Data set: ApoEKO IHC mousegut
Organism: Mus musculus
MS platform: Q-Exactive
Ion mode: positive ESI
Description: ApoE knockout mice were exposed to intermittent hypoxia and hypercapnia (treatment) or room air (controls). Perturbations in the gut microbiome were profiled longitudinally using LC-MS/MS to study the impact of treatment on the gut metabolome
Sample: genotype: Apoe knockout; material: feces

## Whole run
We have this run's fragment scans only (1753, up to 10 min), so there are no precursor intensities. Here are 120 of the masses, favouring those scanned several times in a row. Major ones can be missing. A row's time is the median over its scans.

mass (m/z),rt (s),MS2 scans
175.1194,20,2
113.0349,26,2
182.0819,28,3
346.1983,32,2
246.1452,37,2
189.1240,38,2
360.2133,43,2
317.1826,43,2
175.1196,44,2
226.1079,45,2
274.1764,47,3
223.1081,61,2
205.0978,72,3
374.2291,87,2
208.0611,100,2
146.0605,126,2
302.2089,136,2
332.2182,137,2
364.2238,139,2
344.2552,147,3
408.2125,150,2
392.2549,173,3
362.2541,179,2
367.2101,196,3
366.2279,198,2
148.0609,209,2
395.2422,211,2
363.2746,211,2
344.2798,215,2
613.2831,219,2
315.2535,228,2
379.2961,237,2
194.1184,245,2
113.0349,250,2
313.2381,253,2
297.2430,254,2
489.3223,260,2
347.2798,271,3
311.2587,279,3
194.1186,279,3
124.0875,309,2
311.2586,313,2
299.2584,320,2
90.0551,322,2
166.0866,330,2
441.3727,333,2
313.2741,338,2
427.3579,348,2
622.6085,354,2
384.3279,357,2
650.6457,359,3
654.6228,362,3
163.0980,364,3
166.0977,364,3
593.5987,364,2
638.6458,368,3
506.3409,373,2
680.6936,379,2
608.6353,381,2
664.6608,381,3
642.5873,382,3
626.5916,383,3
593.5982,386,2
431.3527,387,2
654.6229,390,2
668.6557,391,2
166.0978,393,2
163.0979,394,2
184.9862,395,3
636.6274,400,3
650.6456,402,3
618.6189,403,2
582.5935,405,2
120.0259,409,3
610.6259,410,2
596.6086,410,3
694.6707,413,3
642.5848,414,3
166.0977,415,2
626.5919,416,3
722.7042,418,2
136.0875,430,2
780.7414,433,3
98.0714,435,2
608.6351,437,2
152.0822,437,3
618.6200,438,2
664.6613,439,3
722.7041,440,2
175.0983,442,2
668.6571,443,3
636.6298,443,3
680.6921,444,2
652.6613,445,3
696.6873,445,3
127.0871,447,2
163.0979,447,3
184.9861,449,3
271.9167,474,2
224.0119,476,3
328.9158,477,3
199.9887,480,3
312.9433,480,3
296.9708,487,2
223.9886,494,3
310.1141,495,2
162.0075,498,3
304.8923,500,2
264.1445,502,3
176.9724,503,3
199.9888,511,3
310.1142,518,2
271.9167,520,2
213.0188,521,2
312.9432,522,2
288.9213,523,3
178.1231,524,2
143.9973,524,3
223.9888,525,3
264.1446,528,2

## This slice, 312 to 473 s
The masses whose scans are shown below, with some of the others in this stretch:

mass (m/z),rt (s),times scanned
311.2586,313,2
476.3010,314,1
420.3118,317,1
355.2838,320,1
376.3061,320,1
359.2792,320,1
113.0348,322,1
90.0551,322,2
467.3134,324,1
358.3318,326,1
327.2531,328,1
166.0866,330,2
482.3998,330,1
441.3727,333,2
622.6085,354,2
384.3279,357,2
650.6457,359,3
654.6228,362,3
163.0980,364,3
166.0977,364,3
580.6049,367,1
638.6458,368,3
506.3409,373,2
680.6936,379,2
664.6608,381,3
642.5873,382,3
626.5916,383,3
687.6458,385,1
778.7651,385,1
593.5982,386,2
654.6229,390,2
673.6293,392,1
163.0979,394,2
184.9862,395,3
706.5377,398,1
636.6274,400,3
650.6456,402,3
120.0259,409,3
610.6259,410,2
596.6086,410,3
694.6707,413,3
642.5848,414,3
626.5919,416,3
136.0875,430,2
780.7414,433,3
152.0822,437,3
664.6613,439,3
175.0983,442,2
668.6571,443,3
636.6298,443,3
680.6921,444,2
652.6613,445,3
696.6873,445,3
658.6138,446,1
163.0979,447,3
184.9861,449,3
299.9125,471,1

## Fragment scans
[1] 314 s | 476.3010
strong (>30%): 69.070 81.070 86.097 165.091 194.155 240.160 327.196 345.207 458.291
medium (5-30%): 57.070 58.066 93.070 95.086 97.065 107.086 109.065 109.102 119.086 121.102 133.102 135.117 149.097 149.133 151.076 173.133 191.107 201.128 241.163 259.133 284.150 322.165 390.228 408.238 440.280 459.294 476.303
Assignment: The ion is C27H42NO6+. (p = 0.99).
Annotated peaks:
57.070 C4H9+
58.066 C3H8N+
69.070 C5H9+
81.070 C6H9+
86.097 C5H12N+
93.070 C7H9+
95.086 C7H11+
97.065 C6H9O+
107.086 C8H11+
109.065 C7H9O+
109.102 C8H13+
119.086 C9H11+
121.102 C9H13+
133.102 C10H13+
135.117 C10H15+
149.097 C10H13O+
149.133 C11H17+
151.076 C9H11O2+
165.091 C10H13O2+
173.133 C13H17+
191.107 C12H15O2+
194.155 C12H20NO+
201.128 C14H17O+
240.160 C13H22NO3+
259.133 C16H19O3+
284.150 C14H22NO5+
322.165 C17H24NO5+
327.196 C21H27O3+
345.207 C21H29O4+
390.228 C22H32NO5+ (C5H10O lost)
408.238 C22H34NO6+ (C5H8 lost)
440.280 C27H38NO4+ (2 H2O lost)
458.291 C27H40NO5+ (H2O lost)
476.303 precursor

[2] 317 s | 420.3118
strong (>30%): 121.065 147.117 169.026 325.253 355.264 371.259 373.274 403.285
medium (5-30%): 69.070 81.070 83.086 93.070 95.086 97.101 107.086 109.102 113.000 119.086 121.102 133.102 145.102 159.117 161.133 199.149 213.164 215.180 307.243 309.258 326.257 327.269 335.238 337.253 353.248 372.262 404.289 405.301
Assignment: The ion is C25H42NO4+. (p = 1.00). Class: Steroids and steroid derivatives.
Annotated peaks:
69.070 C5H9+
81.070 C6H9+
83.086 C6H11+
93.070 C7H9+
95.086 C7H11+
97.101 C7H13+
107.086 C8H11+
109.102 C8H13+
119.086 C9H11+
121.065 C8H9O+
121.102 C9H13+
133.102 C10H13+
145.102 C11H13+
147.117 C11H15+
159.117 C12H15+
161.133 C12H17+
199.149 C15H19+
213.164 C16H21+
215.180 C16H23+
307.243 C23H31+
309.258 C23H33+
325.253 C23H33O+
327.269 C23H35O+ (C2H7NO3 lost)
335.238 C24H31O+
337.253 C24H33O+
353.248 C24H33O2+
355.264 C24H35O2+
371.259 C24H35O3+
373.274 C24H37O3+ (CH5NO lost)
403.285 C25H39O4+ (NH3 lost)

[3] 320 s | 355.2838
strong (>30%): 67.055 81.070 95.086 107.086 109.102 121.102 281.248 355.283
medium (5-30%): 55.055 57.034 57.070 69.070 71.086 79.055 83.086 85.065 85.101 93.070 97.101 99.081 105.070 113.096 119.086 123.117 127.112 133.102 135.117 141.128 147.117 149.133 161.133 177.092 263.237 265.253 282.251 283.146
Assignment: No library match. No confident formula. By mass alone: 149.133 C11H17+, 147.117 C11H15+, 141.128 C9H17O+, 135.117 C10H15+, 133.102 C10H13+, 127.112 C8H15O+, 123.117 C9H15+, 121.102 C9H13+, 119.086 C9H11+, 113.096 C7H13O+, 109.102 C8H13+, 107.086 C8H11+, 105.070 C8H9+, 99.081 C6H11O+, 97.101 C7H13+, 95.086 C7H11+, 93.070 C7H9+, 85.101 C6H13+, 85.065 C5H9O+, 83.086 C6H11+, 81.070 C6H9+, 79.055 C6H7+, 71.086 C5H11+, 69.070 C5H9+, 67.055 C5H7+, 57.070 C4H9+, 57.034 C3H5O+, 55.055 C4H7+.

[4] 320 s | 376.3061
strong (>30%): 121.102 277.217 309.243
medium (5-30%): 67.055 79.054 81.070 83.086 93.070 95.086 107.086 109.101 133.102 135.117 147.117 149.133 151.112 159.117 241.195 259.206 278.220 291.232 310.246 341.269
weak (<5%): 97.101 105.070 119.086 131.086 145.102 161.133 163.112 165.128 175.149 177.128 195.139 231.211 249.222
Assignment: C20H42NO5+; most likely C20H38O5 as [M+NH4]+. No structure assigned. (p = 0.98). Class: Fatty Acyls.
Annotated peaks:
67.055 C5H7+
79.054 C6H7+
81.070 C6H9+
83.086 C6H11+
93.070 C7H9+
95.086 C7H11+
97.101 C7H13+
107.086 C8H11+
109.101 C8H13+
121.102 C9H13+
133.102 C10H13+
135.117 C10H15+
147.117 C11H15+
149.133 C11H17+
151.112 C10H15O+
159.117 C12H15+
161.133 C12H17+
163.112 C11H15O+
259.206 C18H27O+
277.217 C18H29O2+
291.232 C19H31O2+
309.243 C19H33O3+
341.269 C20H37O4+ (H2O + NH3 lost)

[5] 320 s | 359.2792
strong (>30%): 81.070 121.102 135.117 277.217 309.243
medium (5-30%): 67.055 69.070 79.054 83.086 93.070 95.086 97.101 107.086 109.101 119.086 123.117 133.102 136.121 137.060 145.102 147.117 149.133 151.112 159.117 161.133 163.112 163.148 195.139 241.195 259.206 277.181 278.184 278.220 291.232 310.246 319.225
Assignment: Elutes with scan 4, and the two masses fit one molecule, C20H38O5, as [M+NH4]+ there and [M+H]+ here. So this ion is probably C20H39O5+.
Annotated peaks:
67.055 C5H7+
69.070 C5H9+
79.054 C6H7+
81.070 C6H9+
83.086 C6H11+
93.070 C7H9+
95.086 C7H11+
97.101 C7H13+
107.086 C8H11+
109.101 C8H13+
119.086 C9H11+
121.102 C9H13+
123.117 C9H15+
133.102 C10H13+
135.117 C10H15+
137.060 C8H9O2+
145.102 C11H13+
147.117 C11H15+
149.133 C11H17+
151.112 C10H15O+
159.117 C12H15+
161.133 C12H17+
163.112 C11H15O+
163.148 C12H19+
195.139 C12H19O2+
241.195 C18H25+
259.206 C18H27O+
277.217 C18H29O2+
291.232 C19H31O2+
309.243 C19H33O3+

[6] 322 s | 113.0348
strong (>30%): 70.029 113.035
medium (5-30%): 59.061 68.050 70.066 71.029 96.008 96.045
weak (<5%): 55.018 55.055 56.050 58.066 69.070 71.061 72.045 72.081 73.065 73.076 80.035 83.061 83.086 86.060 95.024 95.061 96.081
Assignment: C4H5N2O2+; most likely C4H4N2O2 as [M+H]+. No structure assigned. (p = 0.98).
Ranked candidates for C4H4N2O2 [M+H]+:
Uracil, O=c1cc[nH]c(=O)[nH]1 (36%)
not listed (64%)
Annotated peaks:
70.029 C3H4NO+ (HNCO lost)
95.024 C4H3N2O+ (H2O lost)
96.008 C4H2NO2+ (NH3 lost)
113.035 precursor

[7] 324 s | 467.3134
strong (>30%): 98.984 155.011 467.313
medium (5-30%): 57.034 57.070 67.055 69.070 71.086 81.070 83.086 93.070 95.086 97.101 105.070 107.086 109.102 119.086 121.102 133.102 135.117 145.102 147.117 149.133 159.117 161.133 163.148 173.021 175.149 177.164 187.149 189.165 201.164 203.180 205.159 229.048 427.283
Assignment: C28H44NaO4+; most likely C28H44O4 as [M+Na]+. No structure assigned. (p = 0.92). Class: Prenol lipids. This ion alone may not settle the call.
Annotated peaks:
57.034 C3H5O+
57.070 C4H9+
67.055 C5H7+
69.070 C5H9+
71.086 C5H11+
81.070 C6H9+
83.086 C6H11+
93.070 C7H9+
95.086 C7H11+
97.101 C7H13+
105.070 C8H9+
107.086 C8H11+
109.102 C8H13+
119.086 C9H11+
121.102 C9H13+
133.102 C10H13+
135.117 C10H15+
145.102 C11H13+
147.117 C11H15+
149.133 C11H17+
159.117 C12H15+
161.133 C12H17+
163.148 C12H19+
173.021 C8H6NaO3+
175.149 C13H19+
177.164 C13H21+
187.149 C14H19+
189.165 C14H21+
201.164 C15H21+
203.180 C15H23+
205.159 C14H21O+
229.048 C11H10NaO4+
427.283 C25H40NaO4+ (C3H4 lost)
467.313 precursor

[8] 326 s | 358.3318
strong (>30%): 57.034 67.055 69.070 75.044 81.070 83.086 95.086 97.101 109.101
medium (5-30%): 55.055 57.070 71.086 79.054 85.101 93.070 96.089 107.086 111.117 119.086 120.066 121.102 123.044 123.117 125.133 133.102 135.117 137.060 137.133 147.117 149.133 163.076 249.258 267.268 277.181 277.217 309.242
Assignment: C21H44NO3+; most likely C21H40O3 as [M+NH4]+. No structure assigned. (p = 0.89).
Annotated peaks:
55.055 C4H7+
57.034 C3H5O+
57.070 C4H9+
67.055 C5H7+
69.070 C5H9+
71.086 C5H11+
75.044 C3H7O2+
79.054 C6H7+
81.070 C6H9+
83.086 C6H11+
85.101 C6H13+
93.070 C7H9+
95.086 C7H11+
97.101 C7H13+
107.086 C8H11+
109.101 C8H13+
111.117 C8H15+
119.086 C9H11+
121.102 C9H13+
123.117 C9H15+
125.133 C9H17+
133.102 C10H13+
135.117 C10H15+
137.133 C10H17+
147.117 C11H15+
149.133 C11H17+
249.258 C18H33+
267.268 C18H35O+ (C3H9NO2 lost)

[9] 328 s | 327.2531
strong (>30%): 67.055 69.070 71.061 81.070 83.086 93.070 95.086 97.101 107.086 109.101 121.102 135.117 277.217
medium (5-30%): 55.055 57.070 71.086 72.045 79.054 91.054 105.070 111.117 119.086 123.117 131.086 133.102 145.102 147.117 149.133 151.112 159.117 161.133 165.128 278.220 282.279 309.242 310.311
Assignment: The ion is C19H35O4+. (p = 1.00).
Annotated peaks:
55.055 C4H7+
57.070 C4H9+
67.055 C5H7+
69.070 C5H9+
71.086 C5H11+
79.054 C6H7+
81.070 C6H9+
83.086 C6H11+
91.054 C7H7+
93.070 C7H9+
95.086 C7H11+
97.101 C7H13+
105.070 C8H9+
107.086 C8H11+
109.101 C8H13+
111.117 C8H15+
119.086 C9H11+
121.102 C9H13+
123.117 C9H15+
131.086 C10H11+
133.102 C10H13+
135.117 C10H15+
145.102 C11H13+
147.117 C11H15+
149.133 C11H17+
151.112 C10H15O+
159.117 C12H15+
161.133 C12H17+
165.128 C11H17O+
277.217 C18H29O2+
309.242 C19H33O3+ (H2O lost)

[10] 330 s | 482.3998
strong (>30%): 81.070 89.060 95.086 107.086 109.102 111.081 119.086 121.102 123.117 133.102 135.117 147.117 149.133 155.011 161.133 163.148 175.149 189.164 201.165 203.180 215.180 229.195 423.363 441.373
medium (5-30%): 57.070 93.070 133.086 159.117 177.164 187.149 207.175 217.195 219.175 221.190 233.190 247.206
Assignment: Tentative composition C32H52NO2+. This ion alone may not settle the call. (p = 0.79).
Annotated peaks:
57.070 C4H9+
81.070 C6H9+
93.070 C7H9+
95.086 C7H11+
107.086 C8H11+
109.102 C8H13+
111.081 C7H11O+
119.086 C9H11+
121.102 C9H13+
123.117 C9H15+
133.102 C10H13+
135.117 C10H15+
147.117 C11H15+
149.133 C11H17+
159.117 C12H15+
161.133 C12H17+
163.148 C12H19+
175.149 C13H19+
177.164 C13H21+
187.149 C14H19+
189.164 C14H21+
201.165 C15H21+
203.180 C15H23+
207.175 C14H23O+
215.180 C16H23+
217.195 C16H25+
219.175 C15H23O+
221.190 C15H25O+
229.195 C17H25+
233.190 C16H25O+
247.206 C17H27O+
423.363 C30H47O+ (C2H5NO lost)
441.373 C30H49O2+ (C2H3N lost)

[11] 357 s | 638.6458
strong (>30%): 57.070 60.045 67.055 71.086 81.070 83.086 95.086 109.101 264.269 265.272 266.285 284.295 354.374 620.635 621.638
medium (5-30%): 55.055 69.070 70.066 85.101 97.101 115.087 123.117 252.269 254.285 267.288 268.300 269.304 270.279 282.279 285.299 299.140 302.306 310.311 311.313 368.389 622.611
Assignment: A weak lead: Cer 41:0;O2, C41H83NO3, [M+H]+. (p = 0.61).
Annotated peaks:
55.055 C4H7+
57.070 C4H9+
60.045 C2H6NO+
67.055 C5H7+
69.070 C5H9+
70.066 C4H8N+
71.086 C5H11+
81.070 C6H9+
83.086 C6H11+
85.101 C6H13+
95.086 C7H11+
97.101 C7H13+
109.101 C8H13+
123.117 C9H15+
252.269 C17H34N+
254.285 C17H36N+
264.269 C18H34N+
266.285 C18H36N+
268.300 C18H38N+
270.279 C17H36NO+
282.279 C18H36NO+
284.295 C18H38NO+
302.306 C18H40NO2+
310.311 C20H40NO+
354.374 C23H48NO+
368.389 C24H50NO+
620.635 C41H82NO2+ (H2O lost)

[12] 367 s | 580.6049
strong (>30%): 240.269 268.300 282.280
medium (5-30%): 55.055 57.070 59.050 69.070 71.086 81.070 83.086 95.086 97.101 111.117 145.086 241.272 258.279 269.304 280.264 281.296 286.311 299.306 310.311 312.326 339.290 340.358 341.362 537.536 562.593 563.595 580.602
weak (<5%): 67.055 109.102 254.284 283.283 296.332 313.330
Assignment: C38H78NO2+; most likely C38H77NO2 as [M+H]+. No structure assigned. (p = 0.79).
Ranked candidates for C38H77NO2 [M+H]+:
N-[(2S,3R)-3-hydroxyoctadecan-2-yl]icosanamide, CCCCCCCCCCCCCCCCCCCC(=O)NC(C)C(O)CCCCCCCCCCCCCCC (7%)
CCCCCCCCCCCCCCCCCCCCCC(=O)NC(C)C(O)CCCCCCCCCCCCC (in silico) (5%)
CCCCCCCCCCCCCCCCCCCCCC(=O)NC(O)CCCCCCCCCCCCCCC (in silico) (4%)
not listed (84%)
Annotated peaks:
55.055 C4H7+
57.070 C4H9+
59.050 C3H7O+
69.070 C5H9+
71.086 C5H11+
81.070 C6H9+
83.086 C6H11+
95.086 C7H11+
97.101 C7H13+
111.117 C8H15+
240.269 C16H34N+
258.279 C16H36NO+
268.300 C18H38N+
280.264 C18H34NO+
282.280 C18H36NO+
286.311 C18H40NO+
296.332 C20H42N+
310.311 C20H40NO+
312.326 C20H42NO+
340.358 C22H46NO+
562.593 C38H76NO+ (H2O lost)
580.602 precursor

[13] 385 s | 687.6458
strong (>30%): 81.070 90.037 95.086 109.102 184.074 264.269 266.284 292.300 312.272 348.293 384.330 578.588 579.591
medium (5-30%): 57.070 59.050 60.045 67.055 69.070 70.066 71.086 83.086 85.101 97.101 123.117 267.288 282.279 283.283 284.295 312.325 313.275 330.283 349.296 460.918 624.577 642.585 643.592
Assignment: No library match. No confident formula. By mass alone: 123.117 C9H15+, 109.102 C8H13+, 97.101 C7H13+, 95.086 C7H11+, 85.101 C6H13+, 83.086 C6H11+, 81.070 C6H9+, 71.086 C5H11+, 70.066 C4H8N+, 69.070 C5H9+, 67.055 C5H7+, 60.045 C2H6NO+, 59.050 C3H7O+, 57.070 C4H9+.

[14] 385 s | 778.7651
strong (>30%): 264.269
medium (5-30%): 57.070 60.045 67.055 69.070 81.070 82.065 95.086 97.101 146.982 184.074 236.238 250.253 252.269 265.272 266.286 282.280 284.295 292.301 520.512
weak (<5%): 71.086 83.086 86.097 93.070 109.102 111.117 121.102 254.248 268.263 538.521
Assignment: Tentative composition C50H100NO4+. (p = 0.52).
Annotated peaks:
57.070 C4H9+
60.045 C2H6NO+
67.055 C5H7+
69.070 C5H9+
81.070 C6H9+
82.065 C5H8N+
83.086 C6H11+
95.086 C7H11+
97.101 C7H13+
109.102 C8H13+
121.102 C9H13+
236.238 C16H30N+
250.253 C17H32N+
252.269 C17H34N+
264.269 C18H34N+
266.286 C18H36N+
282.280 C18H36NO+
284.295 C18H38NO+
292.301 C20H38N+
520.512 C34H66NO2+
538.521 C34H68NO3+

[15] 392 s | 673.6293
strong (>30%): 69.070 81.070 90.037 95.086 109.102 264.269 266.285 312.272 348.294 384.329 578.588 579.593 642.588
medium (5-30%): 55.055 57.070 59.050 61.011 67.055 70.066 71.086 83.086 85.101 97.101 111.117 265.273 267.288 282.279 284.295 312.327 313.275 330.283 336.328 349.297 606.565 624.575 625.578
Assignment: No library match. No confident formula. Mass differences fit CH5N to 642.588. By mass alone: 111.117 C8H15+, 109.102 C8H13+, 97.101 C7H13+, 95.086 C7H11+, 85.101 C6H13+, 83.086 C6H11+, 81.070 C6H9+, 71.086 C5H11+, 70.066 C4H8N+, 69.070 C5H9+, 67.055 C5H7+, 59.050 C3H7O+, 57.070 C4H9+, 55.055 C4H7+.

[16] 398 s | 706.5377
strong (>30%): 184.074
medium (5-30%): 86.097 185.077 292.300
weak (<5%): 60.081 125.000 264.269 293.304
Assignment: phosphatidylcholine; PC 30:0; C38H76NO8P; [M+H]+. Only the total of carbons and double bonds is known.
Annotated peaks:
86.097 C5H12N+
125.000 C2H6O4P+
184.074 C5H15NO4P+
292.300 C20H38N+

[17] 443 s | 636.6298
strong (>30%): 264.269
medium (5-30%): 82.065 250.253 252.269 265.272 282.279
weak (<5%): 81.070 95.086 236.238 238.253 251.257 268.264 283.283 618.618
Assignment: Cer 18:1;O2/23:0, C41H81NO3, [M+H]+; ceramide by its class-specific fragments. Double-bond positions are not determined.
Annotated peaks:
82.065 C5H8N+
250.253 C17H32N+
252.269 C17H34N+
264.269 C18H34N+
282.279 C18H36NO+

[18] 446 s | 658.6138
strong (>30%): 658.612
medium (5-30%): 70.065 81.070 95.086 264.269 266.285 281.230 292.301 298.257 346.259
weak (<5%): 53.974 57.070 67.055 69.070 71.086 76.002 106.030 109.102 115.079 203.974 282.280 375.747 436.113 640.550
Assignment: Comes out with scan 17, and the two masses fit one molecule, C41H81NO3, as [M+H]+ there and [M+Na]+ here. A weak lead: Cer 41:1;O2, C41H81NO3, [M+Na]+. This ion alone may not settle the call. (p = 0.70).
Annotated peaks:
57.070 C4H9+
67.055 C5H7+
69.070 C5H9+
70.065 C4H8N+
71.086 C5H11+
81.070 C6H9+
95.086 C7H11+
109.102 C8H13+
264.269 C18H34N+
266.285 C18H36N+
282.280 C18H36NO+
292.301 C20H38N+
658.612 precursor

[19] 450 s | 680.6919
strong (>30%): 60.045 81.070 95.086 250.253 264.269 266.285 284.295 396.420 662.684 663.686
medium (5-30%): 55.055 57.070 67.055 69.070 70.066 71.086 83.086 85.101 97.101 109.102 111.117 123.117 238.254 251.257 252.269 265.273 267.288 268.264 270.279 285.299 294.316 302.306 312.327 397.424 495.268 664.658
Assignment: A weak lead: Cer 44:0;O2, C44H89NO3, [M+H]+. (p = 0.58).
Annotated peaks:
55.055 C4H7+
57.070 C4H9+
60.045 C2H6NO+
67.055 C5H7+
69.070 C5H9+
70.066 C4H8N+
71.086 C5H11+
81.070 C6H9+
83.086 C6H11+
85.101 C6H13+
95.086 C7H11+
97.101 C7H13+
109.102 C8H13+
111.117 C8H15+
123.117 C9H15+
238.254 C16H32N+
250.253 C17H32N+
252.269 C17H34N+
264.269 C18H34N+
266.285 C18H36N+
268.264 C17H34NO+
270.279 C17H36NO+
284.295 C18H38NO+
294.316 C20H40N+
302.306 C18H40NO2+
312.327 C20H42NO+
396.420 C26H54NO+
662.684 C44H88NO2+ (H2O lost)

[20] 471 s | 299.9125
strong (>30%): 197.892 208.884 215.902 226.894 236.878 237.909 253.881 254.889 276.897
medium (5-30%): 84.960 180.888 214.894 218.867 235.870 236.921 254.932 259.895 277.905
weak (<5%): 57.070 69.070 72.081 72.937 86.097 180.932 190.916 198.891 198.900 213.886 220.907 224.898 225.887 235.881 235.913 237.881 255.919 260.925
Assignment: Likely inorganic or metal-containing ion. (p = 0.80)

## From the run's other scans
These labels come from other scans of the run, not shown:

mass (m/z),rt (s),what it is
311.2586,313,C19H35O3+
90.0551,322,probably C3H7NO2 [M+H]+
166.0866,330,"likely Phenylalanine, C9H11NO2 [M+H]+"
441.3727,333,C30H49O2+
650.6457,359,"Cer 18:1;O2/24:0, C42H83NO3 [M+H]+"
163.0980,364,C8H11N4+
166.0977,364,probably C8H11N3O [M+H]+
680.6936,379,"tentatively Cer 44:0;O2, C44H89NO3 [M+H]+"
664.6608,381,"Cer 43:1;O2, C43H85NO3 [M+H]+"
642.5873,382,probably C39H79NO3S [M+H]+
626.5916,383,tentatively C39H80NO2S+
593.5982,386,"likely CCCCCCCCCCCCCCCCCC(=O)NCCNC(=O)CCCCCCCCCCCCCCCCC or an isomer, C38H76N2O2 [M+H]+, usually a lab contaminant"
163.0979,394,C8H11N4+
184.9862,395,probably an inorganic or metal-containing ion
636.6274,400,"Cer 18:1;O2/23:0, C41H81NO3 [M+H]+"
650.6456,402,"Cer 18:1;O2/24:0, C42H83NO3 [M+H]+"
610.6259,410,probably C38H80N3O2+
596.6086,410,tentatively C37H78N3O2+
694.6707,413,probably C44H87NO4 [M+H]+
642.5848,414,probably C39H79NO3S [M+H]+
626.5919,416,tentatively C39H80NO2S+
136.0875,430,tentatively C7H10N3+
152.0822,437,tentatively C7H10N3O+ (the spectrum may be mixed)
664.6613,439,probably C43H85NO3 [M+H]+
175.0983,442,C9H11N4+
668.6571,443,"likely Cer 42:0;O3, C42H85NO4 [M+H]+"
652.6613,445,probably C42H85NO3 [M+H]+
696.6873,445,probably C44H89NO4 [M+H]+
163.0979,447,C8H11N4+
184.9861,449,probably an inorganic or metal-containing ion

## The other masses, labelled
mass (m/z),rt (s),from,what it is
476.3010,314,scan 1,C27H42NO6+
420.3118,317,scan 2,C25H42NO4+
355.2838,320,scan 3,unknown
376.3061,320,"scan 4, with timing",probably [M+NH4]+ of the molecule that gives 359.2792 (C20H38O5)
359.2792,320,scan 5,probably C20H38O5 [M+H]+
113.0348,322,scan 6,probably C4H4N2O2 [M+H]+
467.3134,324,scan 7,probably C28H44O4 [M+Na]+
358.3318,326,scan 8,probably C21H40O3 [M+NH4]+
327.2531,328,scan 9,C19H35O4+
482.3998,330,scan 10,tentatively C32H52NO2+
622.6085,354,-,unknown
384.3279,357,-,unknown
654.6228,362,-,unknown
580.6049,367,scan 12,probably C38H77NO2 [M+H]+
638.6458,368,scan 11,"tentatively Cer 41:0;O2, C41H83NO3 [M+H]+"
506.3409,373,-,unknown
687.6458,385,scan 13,unknown
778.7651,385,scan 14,tentatively C50H100NO4+
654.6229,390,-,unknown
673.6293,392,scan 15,unknown
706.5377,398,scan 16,"PC 30:0, C38H76NO8P [M+H]+"
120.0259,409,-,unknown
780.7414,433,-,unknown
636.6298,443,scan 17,"Cer 18:1;O2/23:0, C41H81NO3 [M+H]+"
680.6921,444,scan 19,"tentatively Cer 44:0;O2, C44H89NO3 [M+H]+"
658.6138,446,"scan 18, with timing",probably [M+Na]+ of the molecule that gives 636.6298 (Cer 18:1;O2/23:0)
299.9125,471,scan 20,probably an inorganic or metal-containing ion

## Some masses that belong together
- At 320 s, 2 masses probably come from one molecule, C20H38O5: 359.2792 [M+H]+ and 376.3061 [M+NH4]+.
- At 443 s, 2 masses probably come from one molecule, Cer 18:1;O2/23:0 (C41H81NO3): 636.6298 [M+H]+ and 658.6138 [M+Na]+.